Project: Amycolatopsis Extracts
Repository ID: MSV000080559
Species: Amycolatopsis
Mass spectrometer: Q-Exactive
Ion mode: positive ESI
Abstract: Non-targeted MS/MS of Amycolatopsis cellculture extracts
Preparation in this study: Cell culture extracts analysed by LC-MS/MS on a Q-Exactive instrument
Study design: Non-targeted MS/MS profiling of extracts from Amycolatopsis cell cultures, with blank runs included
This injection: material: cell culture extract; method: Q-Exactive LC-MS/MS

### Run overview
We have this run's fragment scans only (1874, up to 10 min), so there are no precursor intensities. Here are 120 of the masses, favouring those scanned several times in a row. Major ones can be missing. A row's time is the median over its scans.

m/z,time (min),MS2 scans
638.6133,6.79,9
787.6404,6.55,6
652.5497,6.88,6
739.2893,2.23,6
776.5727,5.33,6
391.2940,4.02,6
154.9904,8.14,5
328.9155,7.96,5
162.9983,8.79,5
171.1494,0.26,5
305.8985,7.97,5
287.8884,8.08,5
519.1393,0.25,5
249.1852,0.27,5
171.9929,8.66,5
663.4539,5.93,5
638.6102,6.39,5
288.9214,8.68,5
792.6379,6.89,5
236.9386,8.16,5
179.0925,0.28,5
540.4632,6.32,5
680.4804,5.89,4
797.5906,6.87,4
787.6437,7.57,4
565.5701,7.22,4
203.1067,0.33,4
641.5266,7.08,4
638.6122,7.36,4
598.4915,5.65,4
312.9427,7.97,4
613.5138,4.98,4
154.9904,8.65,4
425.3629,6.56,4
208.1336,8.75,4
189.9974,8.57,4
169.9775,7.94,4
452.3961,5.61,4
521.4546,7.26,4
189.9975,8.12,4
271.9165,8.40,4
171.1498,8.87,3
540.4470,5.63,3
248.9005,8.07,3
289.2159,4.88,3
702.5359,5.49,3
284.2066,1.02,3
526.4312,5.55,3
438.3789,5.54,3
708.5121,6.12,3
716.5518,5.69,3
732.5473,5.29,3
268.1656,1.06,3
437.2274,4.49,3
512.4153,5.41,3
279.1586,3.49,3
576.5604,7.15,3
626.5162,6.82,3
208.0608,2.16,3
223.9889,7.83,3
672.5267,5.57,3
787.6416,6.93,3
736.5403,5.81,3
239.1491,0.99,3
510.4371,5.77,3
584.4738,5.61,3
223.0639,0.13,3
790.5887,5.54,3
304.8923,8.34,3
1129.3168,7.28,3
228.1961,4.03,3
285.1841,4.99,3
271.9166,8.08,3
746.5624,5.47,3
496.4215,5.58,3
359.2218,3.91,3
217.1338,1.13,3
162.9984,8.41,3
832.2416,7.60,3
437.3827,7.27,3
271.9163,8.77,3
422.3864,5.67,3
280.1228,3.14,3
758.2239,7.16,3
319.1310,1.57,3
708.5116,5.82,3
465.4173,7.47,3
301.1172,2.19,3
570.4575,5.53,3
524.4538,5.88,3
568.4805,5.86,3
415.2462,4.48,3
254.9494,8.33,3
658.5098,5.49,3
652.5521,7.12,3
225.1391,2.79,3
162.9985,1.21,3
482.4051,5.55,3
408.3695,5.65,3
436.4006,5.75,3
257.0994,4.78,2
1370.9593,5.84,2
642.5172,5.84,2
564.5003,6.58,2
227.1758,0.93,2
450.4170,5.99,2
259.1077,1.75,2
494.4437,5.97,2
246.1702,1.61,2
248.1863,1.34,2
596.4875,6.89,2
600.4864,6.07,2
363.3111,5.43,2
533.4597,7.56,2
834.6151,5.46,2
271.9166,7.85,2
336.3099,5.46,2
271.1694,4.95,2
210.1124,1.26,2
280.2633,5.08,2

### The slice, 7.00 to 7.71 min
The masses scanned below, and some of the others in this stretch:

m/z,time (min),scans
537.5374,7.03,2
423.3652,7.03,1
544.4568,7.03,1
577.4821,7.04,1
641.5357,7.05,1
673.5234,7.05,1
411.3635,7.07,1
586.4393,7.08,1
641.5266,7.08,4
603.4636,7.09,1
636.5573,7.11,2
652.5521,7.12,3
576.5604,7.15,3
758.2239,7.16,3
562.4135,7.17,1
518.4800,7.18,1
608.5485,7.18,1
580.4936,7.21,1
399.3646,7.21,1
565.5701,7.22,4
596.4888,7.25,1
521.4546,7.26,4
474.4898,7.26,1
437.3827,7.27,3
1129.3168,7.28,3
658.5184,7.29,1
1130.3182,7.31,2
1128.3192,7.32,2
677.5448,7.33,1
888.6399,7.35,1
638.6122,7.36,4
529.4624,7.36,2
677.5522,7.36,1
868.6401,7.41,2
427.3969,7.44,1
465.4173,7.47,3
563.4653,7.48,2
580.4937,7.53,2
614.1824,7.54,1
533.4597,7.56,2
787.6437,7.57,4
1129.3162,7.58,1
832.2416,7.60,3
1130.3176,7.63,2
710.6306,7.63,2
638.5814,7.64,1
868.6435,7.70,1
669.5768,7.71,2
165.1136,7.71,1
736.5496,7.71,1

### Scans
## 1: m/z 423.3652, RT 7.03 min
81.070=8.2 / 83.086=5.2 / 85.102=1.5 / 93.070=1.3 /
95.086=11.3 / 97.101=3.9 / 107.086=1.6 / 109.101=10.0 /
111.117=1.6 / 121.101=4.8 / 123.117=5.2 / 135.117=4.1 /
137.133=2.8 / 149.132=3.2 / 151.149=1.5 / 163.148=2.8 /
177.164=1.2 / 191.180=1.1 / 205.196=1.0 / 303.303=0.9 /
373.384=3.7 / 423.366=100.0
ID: By mass alone: 163.148 C12H19+, 151.149 C11H19+, 149.132 C11H17+, 137.133 C10H17+, 135.117 C10H15+, 123.117 C9H15+, 121.101 C9H13+, 111.117 C8H15+, 109.101 C8H13+, 107.086 C8H11+, 97.101 C7H13+, 95.086 C7H11+, 93.070 C7H9+, 85.102 C6H13+, 83.086 C6H11+, 81.070 C6H9+. Formula candidates: C27H51OS+, score 0.36. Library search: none.

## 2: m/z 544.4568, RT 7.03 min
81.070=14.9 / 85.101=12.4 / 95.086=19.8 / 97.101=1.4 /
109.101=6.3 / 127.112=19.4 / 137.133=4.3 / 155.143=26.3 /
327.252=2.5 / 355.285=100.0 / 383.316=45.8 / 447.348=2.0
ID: Likely formula C31H58O6 ([M+NH4]+, ion C31H62NO6+). Confidence 0.97. Likely class: Glycerolipids.
Fragment ions: 81.070: C6H9+; 85.101: C6H13+; 95.086: C7H11+; 109.101: C8H13+; 127.112: C8H15O+; 137.133: C10H17+; 155.143: C10H19O+; 355.285: C21H39O4+ (C10H23NO2 lost); 383.316: C23H43O4+ (C8H19NO2 lost)

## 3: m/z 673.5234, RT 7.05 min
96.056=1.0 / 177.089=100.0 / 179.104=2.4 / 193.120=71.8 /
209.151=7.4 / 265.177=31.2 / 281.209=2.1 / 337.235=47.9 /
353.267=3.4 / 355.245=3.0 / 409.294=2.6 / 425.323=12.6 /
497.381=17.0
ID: Formula candidates: C36H74NaO9+, score 0.24. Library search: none.

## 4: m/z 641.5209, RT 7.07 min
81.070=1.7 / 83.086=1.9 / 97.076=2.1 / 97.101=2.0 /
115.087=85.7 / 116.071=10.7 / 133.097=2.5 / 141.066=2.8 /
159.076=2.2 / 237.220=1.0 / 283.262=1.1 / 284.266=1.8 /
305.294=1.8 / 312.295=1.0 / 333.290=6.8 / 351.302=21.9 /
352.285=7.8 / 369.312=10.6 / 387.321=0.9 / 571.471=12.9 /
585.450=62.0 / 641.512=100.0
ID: By mass alone: 116.071 C5H10NO2+, 115.087 C5H11N2O+. No confident formula. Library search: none.

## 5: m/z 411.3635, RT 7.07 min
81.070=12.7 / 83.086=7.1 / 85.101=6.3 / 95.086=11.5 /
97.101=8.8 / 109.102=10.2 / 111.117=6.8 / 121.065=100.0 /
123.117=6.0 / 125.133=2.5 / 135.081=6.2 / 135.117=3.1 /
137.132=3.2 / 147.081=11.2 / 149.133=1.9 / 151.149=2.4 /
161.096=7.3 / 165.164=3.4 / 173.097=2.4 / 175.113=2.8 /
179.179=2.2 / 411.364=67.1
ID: Composition C29H47O+; not identified further. Confidence 1.00.
Fragment ions: 81.070: C6H9+; 83.086: C6H11+; 85.101: C6H13+; 95.086: C7H11+; 97.101: C7H13+; 109.102: C8H13+; 111.117: C8H15+; 121.065: C8H9O+; 123.117: C9H15+; 135.081: C9H11O+; 147.081: C10H11O+; 161.096: C11H13O+; 411.364: C29H47O+ precursor
Structure candidates for C29H46O [M+H]+, most likely first: stigmast-1,4-dien-3-one, CCC(CCC(C)C1CCC2C3CCC4=CC(=O)C=CC4(C)C3CCC12C)C(C)C 40%; 5DFB5B8A-B23B-476A-A16D-E3081D5A7195, CCC(CCC(C)C1CCC2C3CCC4=CC=CC(=O)C4(C)C3CCC12C)C(C)C 4%; none of these 56%

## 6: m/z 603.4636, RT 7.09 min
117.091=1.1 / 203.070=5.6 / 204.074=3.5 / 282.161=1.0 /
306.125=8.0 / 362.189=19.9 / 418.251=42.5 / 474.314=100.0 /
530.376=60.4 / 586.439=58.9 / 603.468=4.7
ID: Mass differences fit NH3 to 586.439. Formula candidates: C38H59N4O2+, score 0.51. Assuming C38H59N4O2+: peaks explained: 586.439 C38H56N3O2+, 530.376 C34H48N3O2+, 474.314 C30H40N3O2+, 418.251 C26H32N3O2+, 362.189 C22H24N3O2+, 306.125 C18H16N3O2+. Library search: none.

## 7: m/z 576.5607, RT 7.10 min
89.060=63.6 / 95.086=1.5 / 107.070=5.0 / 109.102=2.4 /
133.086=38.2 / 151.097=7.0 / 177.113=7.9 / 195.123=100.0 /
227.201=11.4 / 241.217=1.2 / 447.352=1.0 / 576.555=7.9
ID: Likely formula C34H70O5 ([M+NH4]+, ion C34H74NO5+). Confidence 0.87.
Fragment ions: 107.070: C4H11O3+; 151.097: C6H15O4+; 195.123: C8H19O5+; 227.201: C14H27O2+; 576.555: C34H74NO5+ precursor
Structure candidates for C34H70O5 [M+NH4]+, most likely first: CCCCCCCCCCCCCCCCCCCCCCCCCCOCCOCCOCCOCCO (in silico) 17%; CCCCCCCCCCCCCOCCOCCOCCOCCOCCCCCCCCCCCCC 7%; none of these 76%

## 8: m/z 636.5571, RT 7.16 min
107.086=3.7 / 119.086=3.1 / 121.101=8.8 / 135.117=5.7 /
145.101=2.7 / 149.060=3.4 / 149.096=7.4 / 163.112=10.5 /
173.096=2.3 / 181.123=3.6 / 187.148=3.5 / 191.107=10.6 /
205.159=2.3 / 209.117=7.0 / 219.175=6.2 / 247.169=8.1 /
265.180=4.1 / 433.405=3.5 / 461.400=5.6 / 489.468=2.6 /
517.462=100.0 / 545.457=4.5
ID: Likely formula C39H70O5 ([M+NH4]+, ion C39H74NO5+). Confidence 0.92.
Fragment ions: 121.101: C9H13+; 135.117: C10H15+; 149.096: C10H13O+; 163.112: C11H15O+; 191.107: C12H15O2+; 209.117: C12H17O3+; 219.175: C15H23O+; 247.169: C16H23O2+; 265.180: C16H25O3+; 461.400: C30H53O3+ (C9H21NO2 lost); 517.462: C34H61O3+ (C5H13NO2 lost)

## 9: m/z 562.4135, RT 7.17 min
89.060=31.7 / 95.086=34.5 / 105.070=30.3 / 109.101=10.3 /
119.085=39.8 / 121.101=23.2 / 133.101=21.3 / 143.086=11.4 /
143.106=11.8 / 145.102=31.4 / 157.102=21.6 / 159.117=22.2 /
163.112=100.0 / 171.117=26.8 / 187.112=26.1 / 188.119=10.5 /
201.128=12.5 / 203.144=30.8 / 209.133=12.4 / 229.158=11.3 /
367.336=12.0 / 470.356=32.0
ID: By mass alone: 171.117 C13H15+, 159.117 C12H15+, 157.102 C12H13+, 145.102 C11H13+, 143.086 C11H11+, 133.101 C10H13+, 121.101 C9H13+, 119.085 C9H11+, 109.101 C8H13+, 105.070 C8H9+, 95.086 C7H11+, 89.060 C4H9O2+. Formula candidates: C33H56NO6+, score 0.22. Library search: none. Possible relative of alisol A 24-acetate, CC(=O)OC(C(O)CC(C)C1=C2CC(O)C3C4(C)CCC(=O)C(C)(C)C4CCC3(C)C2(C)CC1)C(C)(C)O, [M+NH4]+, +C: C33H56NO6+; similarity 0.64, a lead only.

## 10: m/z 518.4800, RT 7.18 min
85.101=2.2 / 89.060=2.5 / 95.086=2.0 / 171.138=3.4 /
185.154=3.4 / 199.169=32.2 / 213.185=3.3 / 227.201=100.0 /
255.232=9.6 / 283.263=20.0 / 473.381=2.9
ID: Likely formula C30H60O5 ([M+NH4]+, ion C30H64NO5+). Confidence 0.97.
Fragment ions: 199.169: C12H23O2+; 227.201: C14H27O2+; 255.232: C16H31O2+; 283.263: C18H35O2+
Structure candidates for C30H60O5 [M+NH4]+, most likely first: 2-[2-(2-dodecoxyethoxy)ethoxy]ethyl dodecanoate, CCCCCCCCCCCCOCCOCCOCCOC(=O)CCCCCCCCCCC 45%; 2-[2-(2-tetradecoxyethoxy)ethoxy]ethyl decanoate, CCCCCCCCCCCCCCOCCOCCOCCOC(=O)CCCCCCCCC 6%; CCCCCCCCCCCCCCCCCCCCCCCC(=O)OCCOCCOCCO (in silico) 5%; none of these 44%

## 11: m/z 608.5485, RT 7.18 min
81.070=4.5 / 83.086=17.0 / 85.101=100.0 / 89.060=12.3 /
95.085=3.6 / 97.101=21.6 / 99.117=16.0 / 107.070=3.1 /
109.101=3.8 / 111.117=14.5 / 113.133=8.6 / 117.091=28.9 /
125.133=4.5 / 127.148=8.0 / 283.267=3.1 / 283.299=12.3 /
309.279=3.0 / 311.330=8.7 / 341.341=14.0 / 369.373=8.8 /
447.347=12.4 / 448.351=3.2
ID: Likely formula C34H70O7 ([M+NH4]+, ion C34H74NO7+). Confidence 0.94. Likely class: Organooxygen compounds.
Fragment ions: 81.070: C6H9+; 83.086: C6H11+; 85.101: C6H13+; 97.101: C7H13+; 99.117: C7H15+; 111.117: C8H15+; 113.133: C8H17+; 117.091: C6H13O2+; 125.133: C9H17+; 127.148: C9H19+; 283.299: C19H39O+; 311.330: C21H43O+
Structure candidates for C34H70O7 [M+NH4]+, most likely first: CCCCCCCCCCCCCCCCOCC(C)OCC(C)OCC(C)OCC(C)OCC(C)OCC(C)O (in silico) 21%; none of these 79%

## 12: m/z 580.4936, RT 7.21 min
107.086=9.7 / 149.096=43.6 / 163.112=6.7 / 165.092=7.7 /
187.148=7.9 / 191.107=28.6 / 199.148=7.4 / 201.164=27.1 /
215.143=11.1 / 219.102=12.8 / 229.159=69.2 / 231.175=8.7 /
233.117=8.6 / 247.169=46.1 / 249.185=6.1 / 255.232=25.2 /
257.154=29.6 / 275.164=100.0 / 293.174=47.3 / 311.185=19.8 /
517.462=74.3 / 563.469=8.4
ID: Likely formula C35H62O5 ([M+NH4]+, ion C35H66NO5+). Confidence 0.98.
Fragment ions: 107.086: C8H11+; 149.096: C10H13O+; 163.112: C11H15O+; 165.092: C10H13O2+; 187.148: C14H19+; 191.107: C12H15O2+; 199.148: C15H19+; 201.164: C15H21+; 215.143: C15H19O+; 219.102: C13H15O3+; 229.159: C16H21O+; 231.175: C16H23O+; 233.117: C14H17O3+; 247.169: C16H23O2+; 249.185: C16H25O2+; 255.232: C16H31O2+; 257.154: C17H21O2+; 275.164: C17H23O3+; 293.174: C17H25O4+; 311.185: C17H27O5+; 517.462: C34H61O3+ (CH5NO2 lost); 563.469: C35H63O5+ (NH3 lost)

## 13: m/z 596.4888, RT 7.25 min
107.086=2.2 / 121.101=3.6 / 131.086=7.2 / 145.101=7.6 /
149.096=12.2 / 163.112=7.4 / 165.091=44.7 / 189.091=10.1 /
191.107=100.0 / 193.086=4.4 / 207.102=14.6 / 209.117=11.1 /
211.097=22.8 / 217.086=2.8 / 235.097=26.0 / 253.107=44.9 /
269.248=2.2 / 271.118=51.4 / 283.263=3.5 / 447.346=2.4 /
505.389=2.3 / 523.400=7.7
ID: Likely formula C35H62O6 ([M+NH4]+, ion C35H66NO6+). Confidence 0.94.
Fragment ions: 131.086: C10H11+; 145.101: C11H13+; 149.096: C10H13O+; 163.112: C11H15O+; 165.091: C10H13O2+; 189.091: C12H13O2+; 191.107: C12H15O2+; 193.086: C11H13O3+; 207.102: C12H15O3+; 209.117: C12H17O3+; 211.097: C11H15O4+; 235.097: C13H15O4+; 253.107: C13H17O5+; 271.118: C13H19O6+; 523.400: C31H55O6+ (C4H11N lost)

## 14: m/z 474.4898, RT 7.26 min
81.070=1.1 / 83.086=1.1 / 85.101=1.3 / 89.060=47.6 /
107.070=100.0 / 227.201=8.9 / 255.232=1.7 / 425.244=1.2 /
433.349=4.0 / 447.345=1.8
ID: Likely formula C29H60O3 ([M+NH4]+, ion C29H64NO3+). Confidence 0.75.
Fragment ions: 107.070: C4H11O3+; 227.201: C14H27O2+
Structure candidates for C29H60O3 [M+NH4]+, most likely first: CCCCCCCCCCCCCCCCCCCCCCCCCOCCOCCO (in silico) 15%; 1-[2-(2-dodecoxyethoxy)ethoxy]tridecane, CCCCCCCCCCCCCOCCOCCOCCCCCCCCCCCC 12%; none of these 73%

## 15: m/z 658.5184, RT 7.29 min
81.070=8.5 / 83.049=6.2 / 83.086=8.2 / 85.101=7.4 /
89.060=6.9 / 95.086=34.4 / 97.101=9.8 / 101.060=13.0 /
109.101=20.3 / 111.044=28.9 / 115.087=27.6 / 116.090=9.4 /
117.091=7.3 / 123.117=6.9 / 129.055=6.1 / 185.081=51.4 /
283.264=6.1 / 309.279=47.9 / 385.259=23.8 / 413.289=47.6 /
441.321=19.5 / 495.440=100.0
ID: By mass alone: 123.117 C9H15+, 117.091 C6H13O2+, 115.087 C5H11N2O+, 111.044 C6H7O2+, 109.101 C8H13+, 101.060 C5H9O2+, 97.101 C7H13+, 95.086 C7H11+, 89.060 C4H9O2+, 85.101 C6H13+, 83.086 C6H11+, 83.049 C5H7O+, 81.070 C6H9+. No confident formula. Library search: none.

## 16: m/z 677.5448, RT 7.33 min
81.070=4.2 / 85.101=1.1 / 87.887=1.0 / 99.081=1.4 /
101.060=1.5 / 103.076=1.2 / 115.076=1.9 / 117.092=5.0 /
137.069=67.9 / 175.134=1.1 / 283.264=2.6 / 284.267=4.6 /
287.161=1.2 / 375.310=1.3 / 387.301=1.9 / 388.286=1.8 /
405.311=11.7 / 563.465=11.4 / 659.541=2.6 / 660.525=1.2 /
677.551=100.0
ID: By mass alone: 117.092 C6H13O2+, 81.070 C6H9+. No confident formula. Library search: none.

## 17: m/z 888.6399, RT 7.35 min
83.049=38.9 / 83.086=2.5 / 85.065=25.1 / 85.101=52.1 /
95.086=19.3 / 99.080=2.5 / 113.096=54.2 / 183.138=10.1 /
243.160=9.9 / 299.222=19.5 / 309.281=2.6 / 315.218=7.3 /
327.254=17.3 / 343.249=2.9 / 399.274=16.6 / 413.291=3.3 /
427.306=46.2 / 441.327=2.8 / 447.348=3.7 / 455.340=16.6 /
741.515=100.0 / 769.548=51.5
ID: Likely formula C48H86O13 ([M+NH4]+, ion C48H90NO13+). Confidence 0.97.
Fragment ions: 83.049: C5H7O+; 85.065: C5H9O+; 85.101: C6H13+; 95.086: C7H11+; 113.096: C7H13O+; 183.138: C11H19O2+; 243.160: C13H23O4+; 299.222: C17H31O4+; 315.218: C17H31O5+; 327.254: C19H35O4+; 399.274: C22H39O6+; 427.306: C24H43O6+; 741.515: C41H73O11+ (C7H17NO2 lost); 769.548: C43H77O11+ (C5H13NO2 lost)

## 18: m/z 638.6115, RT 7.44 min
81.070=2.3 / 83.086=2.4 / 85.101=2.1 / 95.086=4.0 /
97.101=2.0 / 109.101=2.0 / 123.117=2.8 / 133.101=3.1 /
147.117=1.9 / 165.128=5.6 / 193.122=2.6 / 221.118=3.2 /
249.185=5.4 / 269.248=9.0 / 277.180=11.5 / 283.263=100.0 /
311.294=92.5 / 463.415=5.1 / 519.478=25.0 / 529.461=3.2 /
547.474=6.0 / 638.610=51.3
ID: Composition C40H80NO4+; not identified further. Confidence 0.95.
Fragment ions: 165.128: C11H17O+; 249.185: C16H25O2+; 269.248: C17H33O2+; 283.263: C18H35O2+; 311.294: C20H39O2+; 638.610: C40H80NO4+ precursor

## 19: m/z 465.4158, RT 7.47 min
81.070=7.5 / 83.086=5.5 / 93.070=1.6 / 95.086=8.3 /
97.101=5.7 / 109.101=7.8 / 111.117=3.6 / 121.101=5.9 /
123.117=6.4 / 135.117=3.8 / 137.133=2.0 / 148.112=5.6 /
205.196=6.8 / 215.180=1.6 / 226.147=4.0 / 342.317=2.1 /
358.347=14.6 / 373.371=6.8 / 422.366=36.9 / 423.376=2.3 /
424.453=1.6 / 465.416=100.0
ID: By mass alone: 148.112 C10H14N+, 137.133 C10H17+, 135.117 C10H15+, 123.117 C9H15+, 121.101 C9H13+, 111.117 C8H15+, 109.101 C8H13+, 97.101 C7H13+, 95.086 C7H11+, 83.086 C6H11+, 81.070 C6H9+. No confident formula. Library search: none.

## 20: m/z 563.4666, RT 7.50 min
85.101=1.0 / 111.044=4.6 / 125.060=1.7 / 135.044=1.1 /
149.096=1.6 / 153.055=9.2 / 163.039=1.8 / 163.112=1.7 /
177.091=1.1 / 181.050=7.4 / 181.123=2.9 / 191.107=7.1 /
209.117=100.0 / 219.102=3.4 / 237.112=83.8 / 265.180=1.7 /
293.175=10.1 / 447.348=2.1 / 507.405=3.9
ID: Likely formula C35H62O5 ([M+H]+, ion C35H63O5+). Confidence 0.97.
Fragment ions: 111.044: C6H7O2+; 153.055: C8H9O3+; 181.050: C9H9O4+; 191.107: C12H15O2+; 209.117: C12H17O3+; 237.112: C13H17O4+; 293.175: C17H25O4+

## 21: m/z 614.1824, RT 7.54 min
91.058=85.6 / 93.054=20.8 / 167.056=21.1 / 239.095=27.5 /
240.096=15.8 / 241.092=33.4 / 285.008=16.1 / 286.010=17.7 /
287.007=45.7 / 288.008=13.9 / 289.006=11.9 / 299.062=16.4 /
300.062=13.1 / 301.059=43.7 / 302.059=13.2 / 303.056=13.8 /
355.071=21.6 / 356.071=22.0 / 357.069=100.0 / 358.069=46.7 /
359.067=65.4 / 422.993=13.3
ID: By mass alone: 93.054 C3H9O3+. No confident formula. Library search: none.

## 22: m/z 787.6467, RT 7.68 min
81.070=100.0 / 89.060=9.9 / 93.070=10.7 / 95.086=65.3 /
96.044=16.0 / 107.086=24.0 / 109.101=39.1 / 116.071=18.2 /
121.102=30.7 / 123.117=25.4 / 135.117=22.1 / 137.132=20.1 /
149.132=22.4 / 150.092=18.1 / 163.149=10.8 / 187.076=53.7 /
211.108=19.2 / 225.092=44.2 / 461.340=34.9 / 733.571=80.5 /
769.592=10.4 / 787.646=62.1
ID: By mass alone: 163.149 C12H19+, 150.092 C9H12NO+, 149.132 C11H17+, 137.132 C10H17+, 135.117 C10H15+, 123.117 C9H15+, 121.102 C9H13+, 116.071 C5H10NO2+, 109.101 C8H13+, 107.086 C8H11+, 95.086 C7H11+, 93.070 C7H9+, 89.060 C4H9O2+, 81.070 C6H9+. No confident formula. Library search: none.

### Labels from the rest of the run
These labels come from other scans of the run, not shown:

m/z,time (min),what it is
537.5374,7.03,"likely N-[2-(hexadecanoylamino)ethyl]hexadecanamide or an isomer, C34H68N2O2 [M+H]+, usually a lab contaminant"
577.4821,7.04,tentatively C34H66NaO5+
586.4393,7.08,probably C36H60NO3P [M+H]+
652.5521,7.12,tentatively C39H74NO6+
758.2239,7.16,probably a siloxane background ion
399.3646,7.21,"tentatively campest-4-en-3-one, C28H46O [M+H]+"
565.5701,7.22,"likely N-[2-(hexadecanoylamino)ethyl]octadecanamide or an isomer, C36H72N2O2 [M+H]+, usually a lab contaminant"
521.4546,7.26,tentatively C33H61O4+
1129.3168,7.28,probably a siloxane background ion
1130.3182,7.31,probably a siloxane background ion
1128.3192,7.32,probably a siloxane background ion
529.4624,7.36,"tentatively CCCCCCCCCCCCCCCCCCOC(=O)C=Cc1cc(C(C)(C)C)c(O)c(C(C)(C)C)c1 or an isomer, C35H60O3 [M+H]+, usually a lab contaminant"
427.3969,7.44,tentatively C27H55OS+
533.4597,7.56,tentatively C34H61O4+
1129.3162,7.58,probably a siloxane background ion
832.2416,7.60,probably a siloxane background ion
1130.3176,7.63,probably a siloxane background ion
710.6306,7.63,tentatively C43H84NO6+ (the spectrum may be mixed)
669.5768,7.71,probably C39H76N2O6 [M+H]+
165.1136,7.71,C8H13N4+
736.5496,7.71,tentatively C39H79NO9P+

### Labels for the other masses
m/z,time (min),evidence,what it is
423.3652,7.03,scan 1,unlabelled
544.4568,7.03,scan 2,probably C31H58O6 [M+NH4]+
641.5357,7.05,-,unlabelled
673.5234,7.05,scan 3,unlabelled
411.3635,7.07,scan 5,C29H47O+
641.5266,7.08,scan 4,unlabelled
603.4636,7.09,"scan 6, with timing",probably [M+NH4]+ of the molecule that gives 586.4393 (C36H60NO3P)
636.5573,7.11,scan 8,probably C39H70O5 [M+NH4]+
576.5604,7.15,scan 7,probably C34H70O5 [M+NH4]+
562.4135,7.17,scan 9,unlabelled
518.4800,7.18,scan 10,probably C30H60O5 [M+NH4]+
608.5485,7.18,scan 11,probably C34H70O7 [M+NH4]+
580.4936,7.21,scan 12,probably C35H62O5 [M+NH4]+
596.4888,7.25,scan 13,probably C35H62O6 [M+NH4]+
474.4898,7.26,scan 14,probably C29H60O3 [M+NH4]+
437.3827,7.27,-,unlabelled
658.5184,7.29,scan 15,unlabelled
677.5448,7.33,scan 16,unlabelled
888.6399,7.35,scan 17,probably C48H86O13 [M+NH4]+
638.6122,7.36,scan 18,C40H80NO4+
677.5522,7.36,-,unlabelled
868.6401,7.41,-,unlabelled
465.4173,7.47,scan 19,unlabelled
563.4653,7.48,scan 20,probably C35H62O5 [M+H]+
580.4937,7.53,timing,probably [M+NH4]+ of the molecule that gives 563.4653 (C35H62O5)
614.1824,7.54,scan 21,unlabelled
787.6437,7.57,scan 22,unlabelled
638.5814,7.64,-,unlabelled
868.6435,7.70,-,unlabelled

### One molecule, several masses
- At 7.08 min, 2 masses probably come from one molecule, C36H60NO3P: 586.4393 [M+H]+ and 603.4636 [M+NH4]+.
- At 7.48 min, 2 masses probably come from one molecule, C35H62O5: 563.4653 [M+H]+ and 580.4937 [M+NH4]+.